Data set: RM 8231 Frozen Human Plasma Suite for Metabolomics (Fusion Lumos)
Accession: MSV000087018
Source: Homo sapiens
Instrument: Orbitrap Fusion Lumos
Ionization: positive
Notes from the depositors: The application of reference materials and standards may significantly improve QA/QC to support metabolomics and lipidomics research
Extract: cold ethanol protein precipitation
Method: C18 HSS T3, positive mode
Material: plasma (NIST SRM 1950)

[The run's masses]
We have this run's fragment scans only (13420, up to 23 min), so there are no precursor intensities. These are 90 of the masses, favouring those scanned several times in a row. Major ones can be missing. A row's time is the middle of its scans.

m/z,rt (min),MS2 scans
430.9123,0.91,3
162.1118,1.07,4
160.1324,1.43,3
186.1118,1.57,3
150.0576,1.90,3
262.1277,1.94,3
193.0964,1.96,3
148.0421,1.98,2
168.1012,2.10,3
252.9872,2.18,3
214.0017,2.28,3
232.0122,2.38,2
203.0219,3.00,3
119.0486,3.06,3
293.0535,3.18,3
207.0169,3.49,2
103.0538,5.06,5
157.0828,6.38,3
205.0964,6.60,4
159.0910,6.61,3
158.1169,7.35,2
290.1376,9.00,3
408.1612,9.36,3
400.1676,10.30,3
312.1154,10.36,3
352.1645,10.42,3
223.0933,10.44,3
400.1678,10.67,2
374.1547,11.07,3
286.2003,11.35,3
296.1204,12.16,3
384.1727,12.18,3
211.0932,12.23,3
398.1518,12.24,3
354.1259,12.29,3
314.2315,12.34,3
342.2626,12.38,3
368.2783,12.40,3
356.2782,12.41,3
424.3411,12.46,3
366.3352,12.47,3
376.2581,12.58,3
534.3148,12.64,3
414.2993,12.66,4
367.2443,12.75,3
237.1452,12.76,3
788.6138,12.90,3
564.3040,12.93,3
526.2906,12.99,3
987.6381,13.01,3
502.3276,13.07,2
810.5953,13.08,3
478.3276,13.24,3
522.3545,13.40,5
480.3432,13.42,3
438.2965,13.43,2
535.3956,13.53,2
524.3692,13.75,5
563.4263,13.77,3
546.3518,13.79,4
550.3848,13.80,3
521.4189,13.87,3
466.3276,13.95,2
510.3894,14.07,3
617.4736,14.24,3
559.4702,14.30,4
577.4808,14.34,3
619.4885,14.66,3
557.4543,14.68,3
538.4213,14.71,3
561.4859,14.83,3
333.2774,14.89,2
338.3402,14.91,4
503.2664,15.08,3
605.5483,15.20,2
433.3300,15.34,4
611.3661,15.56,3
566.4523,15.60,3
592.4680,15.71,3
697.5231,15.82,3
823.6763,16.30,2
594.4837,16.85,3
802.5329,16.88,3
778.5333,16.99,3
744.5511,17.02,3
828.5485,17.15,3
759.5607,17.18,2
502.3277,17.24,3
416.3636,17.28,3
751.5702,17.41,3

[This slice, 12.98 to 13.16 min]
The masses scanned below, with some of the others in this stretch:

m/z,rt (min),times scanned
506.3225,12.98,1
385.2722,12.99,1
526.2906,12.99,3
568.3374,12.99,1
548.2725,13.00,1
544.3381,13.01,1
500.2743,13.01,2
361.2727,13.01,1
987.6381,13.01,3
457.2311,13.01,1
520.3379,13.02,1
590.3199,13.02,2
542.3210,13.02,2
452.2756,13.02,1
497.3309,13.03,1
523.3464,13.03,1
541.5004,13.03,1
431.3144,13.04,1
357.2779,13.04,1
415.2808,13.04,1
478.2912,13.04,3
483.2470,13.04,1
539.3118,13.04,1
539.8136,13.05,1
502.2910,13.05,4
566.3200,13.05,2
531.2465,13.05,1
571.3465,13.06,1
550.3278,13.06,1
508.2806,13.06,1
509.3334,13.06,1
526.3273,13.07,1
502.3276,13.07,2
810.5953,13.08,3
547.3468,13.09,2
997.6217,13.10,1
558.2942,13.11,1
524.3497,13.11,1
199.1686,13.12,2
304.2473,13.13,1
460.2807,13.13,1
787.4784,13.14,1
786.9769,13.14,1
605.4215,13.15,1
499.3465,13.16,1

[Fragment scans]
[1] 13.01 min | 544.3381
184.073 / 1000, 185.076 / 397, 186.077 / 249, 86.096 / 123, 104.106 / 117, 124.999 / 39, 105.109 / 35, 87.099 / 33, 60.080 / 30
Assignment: Lipid: LPC 20:4 (C28H50NO7P, [M+H]+).
Annotated peaks: m/z 184.073 C5H15NO4P+; m/z 104.106 C5H14NO+; m/z 86.096 C5H12N+

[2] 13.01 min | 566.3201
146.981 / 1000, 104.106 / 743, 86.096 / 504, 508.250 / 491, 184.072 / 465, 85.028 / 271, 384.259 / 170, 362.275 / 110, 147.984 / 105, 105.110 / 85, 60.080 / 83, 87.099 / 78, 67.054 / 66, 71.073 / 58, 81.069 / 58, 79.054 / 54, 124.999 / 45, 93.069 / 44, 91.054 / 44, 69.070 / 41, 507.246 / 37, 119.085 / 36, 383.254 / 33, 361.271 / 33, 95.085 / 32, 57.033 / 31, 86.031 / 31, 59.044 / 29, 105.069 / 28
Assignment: Elutes with scan 1, and the two masses fit one molecule, C28H50NO7P, as [M+H]+ there and [M+Na]+ here. Probably LPC 20:4, C28H50NO7P, as [M+Na]+. (p = 0.73).
Annotated peaks: m/z 146.981 C2H5NaO4P+; m/z 104.106 C5H14NO+; m/z 93.069 C7H9+; m/z 91.054 C7H7+; m/z 86.096 C5H12N+; m/z 85.028 C4H5O2+; m/z 81.069 C6H9+; m/z 79.054 C6H7+; m/z 69.070 C5H9+; m/z 67.054 C5H7+; m/z 60.080 C3H10N+

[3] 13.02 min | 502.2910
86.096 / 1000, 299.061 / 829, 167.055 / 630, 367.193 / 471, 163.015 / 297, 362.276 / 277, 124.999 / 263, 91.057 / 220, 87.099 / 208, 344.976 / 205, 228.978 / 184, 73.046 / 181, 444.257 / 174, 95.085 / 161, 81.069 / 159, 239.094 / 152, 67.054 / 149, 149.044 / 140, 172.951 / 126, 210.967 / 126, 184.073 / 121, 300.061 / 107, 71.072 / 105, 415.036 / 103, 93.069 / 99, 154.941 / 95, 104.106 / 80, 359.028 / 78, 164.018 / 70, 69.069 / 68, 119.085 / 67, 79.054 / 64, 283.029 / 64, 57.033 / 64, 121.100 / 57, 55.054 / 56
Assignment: Best ion formula, uncertain: C23H46NNaO7P+. A better scan would help confirm this.

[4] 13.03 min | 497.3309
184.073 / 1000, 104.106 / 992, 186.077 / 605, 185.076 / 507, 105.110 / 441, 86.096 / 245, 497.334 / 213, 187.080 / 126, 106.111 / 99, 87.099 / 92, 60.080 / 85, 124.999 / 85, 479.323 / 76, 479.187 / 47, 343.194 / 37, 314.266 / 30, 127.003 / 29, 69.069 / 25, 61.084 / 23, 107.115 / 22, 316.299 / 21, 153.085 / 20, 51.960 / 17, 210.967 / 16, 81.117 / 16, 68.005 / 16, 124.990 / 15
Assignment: By mass alone: 104.106 C5H14NO+, 86.096 C5H12N+, 60.080 C3H10N+. Tentative formulas, best first: C25H45N4O6+, score 0.14. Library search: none. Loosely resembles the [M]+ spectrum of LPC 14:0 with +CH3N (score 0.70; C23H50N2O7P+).

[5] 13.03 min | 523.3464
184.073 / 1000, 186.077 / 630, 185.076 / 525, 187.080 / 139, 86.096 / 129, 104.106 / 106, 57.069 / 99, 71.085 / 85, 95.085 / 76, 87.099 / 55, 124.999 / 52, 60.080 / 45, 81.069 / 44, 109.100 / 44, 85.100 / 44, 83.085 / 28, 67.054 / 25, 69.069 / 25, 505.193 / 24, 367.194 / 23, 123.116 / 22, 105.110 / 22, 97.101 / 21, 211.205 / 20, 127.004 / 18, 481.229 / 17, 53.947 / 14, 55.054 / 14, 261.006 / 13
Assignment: By mass alone: 104.106 C5H14NO+, 95.085 C7H11+, 86.096 C5H12N+, 71.085 C5H11+, 57.069 C4H9+. No formula scored well. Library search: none.

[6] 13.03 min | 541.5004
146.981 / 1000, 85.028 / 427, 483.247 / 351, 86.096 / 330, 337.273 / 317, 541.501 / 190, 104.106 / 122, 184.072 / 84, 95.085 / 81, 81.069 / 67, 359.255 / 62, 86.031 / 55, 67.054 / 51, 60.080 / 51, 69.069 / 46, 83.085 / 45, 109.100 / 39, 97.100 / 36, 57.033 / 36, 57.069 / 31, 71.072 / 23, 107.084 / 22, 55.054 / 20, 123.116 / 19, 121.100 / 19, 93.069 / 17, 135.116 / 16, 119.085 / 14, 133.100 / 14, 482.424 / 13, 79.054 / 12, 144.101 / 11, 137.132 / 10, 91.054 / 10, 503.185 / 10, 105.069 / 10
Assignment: Ion formula C33H66NO4+; adduct and structure open. The selected precursor is its M+1 isotope peak.

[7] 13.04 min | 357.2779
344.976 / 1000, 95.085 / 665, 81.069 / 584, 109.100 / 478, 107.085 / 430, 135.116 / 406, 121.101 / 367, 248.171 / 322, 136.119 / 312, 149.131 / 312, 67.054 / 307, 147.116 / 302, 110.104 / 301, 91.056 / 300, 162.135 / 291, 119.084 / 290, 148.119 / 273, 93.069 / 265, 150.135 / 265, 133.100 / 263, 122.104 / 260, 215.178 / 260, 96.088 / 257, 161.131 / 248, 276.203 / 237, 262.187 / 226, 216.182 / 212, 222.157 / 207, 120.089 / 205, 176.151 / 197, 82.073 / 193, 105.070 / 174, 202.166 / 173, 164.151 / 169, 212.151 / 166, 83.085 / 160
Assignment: Ion formula C24H37O2+; adduct and structure open. (p = 0.99).
Annotated peaks: m/z 215.178 C16H23+; m/z 161.131 C12H17+; m/z 149.131 C11H17+; m/z 147.116 C11H15+; m/z 135.116 C10H15+; m/z 133.100 C10H13+; m/z 121.101 C9H13+; m/z 119.084 C9H11+; m/z 109.100 C8H13+; m/z 107.085 C8H11+; m/z 105.070 C8H9+; m/z 95.085 C7H11+; m/z 93.069 C7H9+; m/z 83.085 C6H11+; m/z 81.069 C6H9+; m/z 67.054 C5H7+

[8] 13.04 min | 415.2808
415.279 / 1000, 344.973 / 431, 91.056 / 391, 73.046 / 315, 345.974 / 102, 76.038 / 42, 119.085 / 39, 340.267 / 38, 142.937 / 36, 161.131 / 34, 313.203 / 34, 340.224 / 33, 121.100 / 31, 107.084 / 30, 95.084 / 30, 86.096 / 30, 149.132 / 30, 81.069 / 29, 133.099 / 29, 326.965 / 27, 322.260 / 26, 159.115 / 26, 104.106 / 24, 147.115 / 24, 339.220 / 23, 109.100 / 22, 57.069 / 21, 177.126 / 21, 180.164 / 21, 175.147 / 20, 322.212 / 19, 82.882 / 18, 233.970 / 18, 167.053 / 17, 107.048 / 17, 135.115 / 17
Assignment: Best ion formula, uncertain: C24H40NaO4+. The call may need more than this one scan. Much of the strong signal is not assigned to this ion.

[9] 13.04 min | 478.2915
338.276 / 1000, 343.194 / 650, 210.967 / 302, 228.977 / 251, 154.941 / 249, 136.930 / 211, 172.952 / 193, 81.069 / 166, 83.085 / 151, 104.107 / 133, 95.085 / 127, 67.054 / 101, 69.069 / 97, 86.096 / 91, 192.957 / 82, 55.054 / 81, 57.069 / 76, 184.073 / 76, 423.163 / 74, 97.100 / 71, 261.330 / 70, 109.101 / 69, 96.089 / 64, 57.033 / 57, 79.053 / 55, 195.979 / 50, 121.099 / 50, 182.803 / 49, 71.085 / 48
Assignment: Best ion formula, uncertain: C23H45NO7P+. A better scan would help confirm this.

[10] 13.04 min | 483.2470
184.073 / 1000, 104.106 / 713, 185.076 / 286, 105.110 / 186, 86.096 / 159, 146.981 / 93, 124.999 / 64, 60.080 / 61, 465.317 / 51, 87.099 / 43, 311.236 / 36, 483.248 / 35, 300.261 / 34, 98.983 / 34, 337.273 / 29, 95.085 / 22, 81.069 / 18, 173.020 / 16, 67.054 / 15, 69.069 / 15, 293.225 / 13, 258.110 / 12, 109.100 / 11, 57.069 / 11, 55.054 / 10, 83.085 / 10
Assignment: By mass alone: 104.106 C5H14NO+, 86.096 C5H12N+, 60.080 C3H10N+. No formula scored well. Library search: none.

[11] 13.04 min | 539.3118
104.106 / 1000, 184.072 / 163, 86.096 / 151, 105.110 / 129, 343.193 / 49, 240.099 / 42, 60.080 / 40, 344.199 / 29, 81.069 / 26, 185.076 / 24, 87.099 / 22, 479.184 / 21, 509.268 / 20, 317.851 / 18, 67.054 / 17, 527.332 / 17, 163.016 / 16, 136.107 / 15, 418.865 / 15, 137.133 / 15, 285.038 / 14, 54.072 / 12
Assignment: By mass alone: 104.106 C5H14NO+, 86.096 C5H12N+. No formula scored well. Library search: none.

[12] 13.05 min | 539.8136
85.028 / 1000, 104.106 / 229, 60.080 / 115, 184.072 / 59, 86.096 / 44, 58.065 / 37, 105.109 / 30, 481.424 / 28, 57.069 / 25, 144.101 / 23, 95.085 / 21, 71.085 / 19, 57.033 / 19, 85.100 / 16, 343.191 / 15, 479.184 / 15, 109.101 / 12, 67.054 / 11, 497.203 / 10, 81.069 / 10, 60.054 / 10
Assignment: By mass alone: 104.106 C5H14NO+, 85.028 C4H5O2+, 60.080 C3H10N+. No formula scored well. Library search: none.

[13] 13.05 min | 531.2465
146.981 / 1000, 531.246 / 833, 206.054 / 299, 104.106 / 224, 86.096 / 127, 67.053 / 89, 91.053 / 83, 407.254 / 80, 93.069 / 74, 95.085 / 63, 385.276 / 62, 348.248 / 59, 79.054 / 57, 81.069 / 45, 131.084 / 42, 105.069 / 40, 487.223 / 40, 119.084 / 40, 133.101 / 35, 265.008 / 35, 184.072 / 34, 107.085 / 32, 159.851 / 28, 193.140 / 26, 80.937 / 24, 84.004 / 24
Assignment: By mass alone: 104.106 C5H14NO+, 95.085 C7H11+, 93.069 C7H9+, 91.053 C7H7+, 86.096 C5H12N+, 79.054 C6H7+, 67.053 C5H7+. No formula scored well. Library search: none.

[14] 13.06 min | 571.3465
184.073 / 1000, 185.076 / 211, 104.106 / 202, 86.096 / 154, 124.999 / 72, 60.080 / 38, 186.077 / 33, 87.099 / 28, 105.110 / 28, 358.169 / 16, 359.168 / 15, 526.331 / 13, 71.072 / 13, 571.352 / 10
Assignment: Best ion formula, uncertain: C27H53N2NaO7P+. This ion alone may not settle the call. (p = 0.69).
Annotated peaks: m/z 104.106 C5H14NO+; m/z 86.096 C5H12N+

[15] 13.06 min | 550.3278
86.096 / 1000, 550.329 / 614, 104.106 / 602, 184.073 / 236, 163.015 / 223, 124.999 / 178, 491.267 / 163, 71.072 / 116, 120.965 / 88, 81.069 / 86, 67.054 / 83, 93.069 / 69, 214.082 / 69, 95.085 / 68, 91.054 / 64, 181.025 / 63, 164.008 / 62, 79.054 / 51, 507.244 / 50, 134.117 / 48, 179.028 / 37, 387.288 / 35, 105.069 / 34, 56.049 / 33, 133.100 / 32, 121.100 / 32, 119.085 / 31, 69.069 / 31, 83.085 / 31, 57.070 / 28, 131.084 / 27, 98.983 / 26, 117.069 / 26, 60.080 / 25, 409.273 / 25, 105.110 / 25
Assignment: Best ion formula, uncertain: C30H49NO6P+. (p = 0.64).
Ranked candidates for C30H49NO6P [M]+: 0.09 CCC=CCC=CCC=CCC=CCC=CCC=CCCC(=O)OCC1COP(=O)(OCC[N+](C)(C)C)O1 (in silico); 0.91 none of these
Annotated peaks: m/z 550.329 precursor; m/z 214.082 C6H17NO5P+; m/z 184.073 C5H15NO4P+; m/z 181.025 C5H10O5P+; m/z 163.015 C5H8O4P+; m/z 134.117 C6H16NO2+; m/z 124.999 C2H6O4P+; m/z 104.106 C5H14NO+; m/z 95.085 C7H11+; m/z 93.069 C7H9+; m/z 91.054 C7H7+; m/z 86.096 C5H12N+; m/z 81.069 C6H9+; m/z 79.054 C6H7+; m/z 67.054 C5H7+

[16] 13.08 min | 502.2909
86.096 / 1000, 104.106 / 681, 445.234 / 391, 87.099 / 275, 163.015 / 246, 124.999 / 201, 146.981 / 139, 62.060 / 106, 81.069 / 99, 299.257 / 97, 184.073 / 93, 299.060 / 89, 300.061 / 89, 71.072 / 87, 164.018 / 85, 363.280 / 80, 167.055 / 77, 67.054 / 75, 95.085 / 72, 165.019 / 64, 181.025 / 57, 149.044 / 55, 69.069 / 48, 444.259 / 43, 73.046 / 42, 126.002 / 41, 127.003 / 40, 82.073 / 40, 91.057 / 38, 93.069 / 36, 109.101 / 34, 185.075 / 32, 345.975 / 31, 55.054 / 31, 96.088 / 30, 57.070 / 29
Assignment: By mass alone: 104.106 C5H14NO+, 95.085 C7H11+, 86.096 C5H12N+, 81.069 C6H9+, 67.054 C5H7+, 62.060 C2H8NO+. No formula scored well. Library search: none.

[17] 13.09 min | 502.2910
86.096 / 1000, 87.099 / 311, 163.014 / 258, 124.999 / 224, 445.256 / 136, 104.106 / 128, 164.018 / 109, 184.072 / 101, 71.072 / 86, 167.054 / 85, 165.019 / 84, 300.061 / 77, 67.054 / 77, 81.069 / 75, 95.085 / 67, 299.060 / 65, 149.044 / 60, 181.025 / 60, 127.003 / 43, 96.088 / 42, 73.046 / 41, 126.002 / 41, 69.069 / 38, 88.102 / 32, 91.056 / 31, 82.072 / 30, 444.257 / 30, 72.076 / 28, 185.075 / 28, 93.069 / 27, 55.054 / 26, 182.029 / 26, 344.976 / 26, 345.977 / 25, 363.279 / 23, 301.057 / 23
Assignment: By mass alone: 149.044 C5H9O5+, 104.106 C5H14NO+, 95.085 C7H11+, 86.096 C5H12N+, 81.069 C6H9+, 67.054 C5H7+. No formula scored well. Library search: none.

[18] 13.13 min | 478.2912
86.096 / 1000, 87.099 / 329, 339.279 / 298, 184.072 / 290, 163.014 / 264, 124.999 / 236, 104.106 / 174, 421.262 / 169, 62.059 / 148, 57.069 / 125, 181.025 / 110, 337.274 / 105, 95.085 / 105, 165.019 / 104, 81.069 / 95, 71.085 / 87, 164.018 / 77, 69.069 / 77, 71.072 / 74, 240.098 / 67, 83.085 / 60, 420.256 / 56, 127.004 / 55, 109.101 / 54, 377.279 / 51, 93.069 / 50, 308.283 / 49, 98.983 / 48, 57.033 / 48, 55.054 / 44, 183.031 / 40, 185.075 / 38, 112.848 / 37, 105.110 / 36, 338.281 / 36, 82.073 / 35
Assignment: Best ion formula, uncertain: C23H45NO7P+. (p = 0.74).
Annotated peaks: m/z 377.279 C20H42O4P+; m/z 240.098 C8H19NO5P+; m/z 184.072 C5H15NO4P+; m/z 181.025 C5H10O5P+; m/z 163.014 C5H8O4P+; m/z 124.999 C2H6O4P+; m/z 109.101 C8H13+; m/z 104.106 C5H14NO+; m/z 98.983 H4O4P+; m/z 95.085 C7H11+; m/z 93.069 C7H9+; m/z 86.096 C5H12N+; m/z 83.085 C6H11+; m/z 81.069 C6H9+; m/z 71.085 C5H11+; m/z 69.069 C5H9+; m/z 62.059 C2H8NO+; m/z 57.069 C4H9+; m/z 57.033 C3H5O+; m/z 55.054 C4H7+

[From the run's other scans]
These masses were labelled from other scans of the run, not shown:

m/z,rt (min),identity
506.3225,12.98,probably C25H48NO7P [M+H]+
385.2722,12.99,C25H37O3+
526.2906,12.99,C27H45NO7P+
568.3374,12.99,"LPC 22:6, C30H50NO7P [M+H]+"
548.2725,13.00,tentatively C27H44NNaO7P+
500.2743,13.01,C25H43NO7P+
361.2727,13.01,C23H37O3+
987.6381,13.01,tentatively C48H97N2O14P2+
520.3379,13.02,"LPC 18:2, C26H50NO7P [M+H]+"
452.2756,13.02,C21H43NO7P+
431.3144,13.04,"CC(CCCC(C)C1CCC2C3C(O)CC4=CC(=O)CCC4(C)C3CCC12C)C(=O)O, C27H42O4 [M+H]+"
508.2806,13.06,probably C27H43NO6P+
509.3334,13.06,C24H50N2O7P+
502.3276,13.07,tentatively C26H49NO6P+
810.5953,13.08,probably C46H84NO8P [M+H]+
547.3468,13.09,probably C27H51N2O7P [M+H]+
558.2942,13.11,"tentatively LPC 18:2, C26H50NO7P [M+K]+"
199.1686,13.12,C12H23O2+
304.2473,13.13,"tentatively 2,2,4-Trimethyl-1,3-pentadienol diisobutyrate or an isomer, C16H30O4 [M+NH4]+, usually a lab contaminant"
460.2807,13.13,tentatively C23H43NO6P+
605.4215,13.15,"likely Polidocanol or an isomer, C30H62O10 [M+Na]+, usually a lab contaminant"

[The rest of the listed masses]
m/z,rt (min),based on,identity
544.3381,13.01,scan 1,"LPC 20:4, C28H50NO7P [M+H]+"
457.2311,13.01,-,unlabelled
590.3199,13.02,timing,probably [M+Na]+ of the molecule that gives 568.3374 (LPC 22:6)
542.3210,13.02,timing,probably [M+Na]+ of the molecule that gives 520.3379 (LPC 18:2)
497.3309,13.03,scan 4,unlabelled
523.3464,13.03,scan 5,unlabelled
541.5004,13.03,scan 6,perhaps an isotope peak of C33H66NO4+
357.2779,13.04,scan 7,C24H37O2+
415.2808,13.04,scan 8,tentatively C24H40NaO4+ (the spectrum may be mixed)
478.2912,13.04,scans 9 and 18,tentatively C23H45NO7P+
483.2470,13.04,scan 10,unlabelled
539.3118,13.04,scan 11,unlabelled
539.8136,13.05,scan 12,unlabelled
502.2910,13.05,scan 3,tentatively C23H46NNaO7P+
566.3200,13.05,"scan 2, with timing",probably [M+Na]+ of the molecule that gives 544.3381 (LPC 20:4)
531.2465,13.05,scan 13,unlabelled
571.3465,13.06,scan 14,tentatively C27H53N2NaO7P+
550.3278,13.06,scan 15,tentatively C30H49NO6P+
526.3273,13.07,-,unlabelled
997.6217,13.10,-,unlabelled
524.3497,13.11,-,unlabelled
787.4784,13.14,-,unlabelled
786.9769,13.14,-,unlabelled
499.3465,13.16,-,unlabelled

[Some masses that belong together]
- At 12.99 min, 2 masses probably come from one molecule, LPC 22:6 (C30H50NO7P): 568.3374 [M+H]+ and 590.3199 [M+Na]+.
- At 13.01 min, 2 masses probably come from one molecule, LPC 20:4 (C28H50NO7P): 544.3381 [M+H]+ and 566.3200 [M+Na]+.
- At 13.02 min, 2 masses probably come from one molecule, LPC 18:2 (C26H50NO7P): 520.3379 [M+H]+ and 542.3210 [M+Na]+.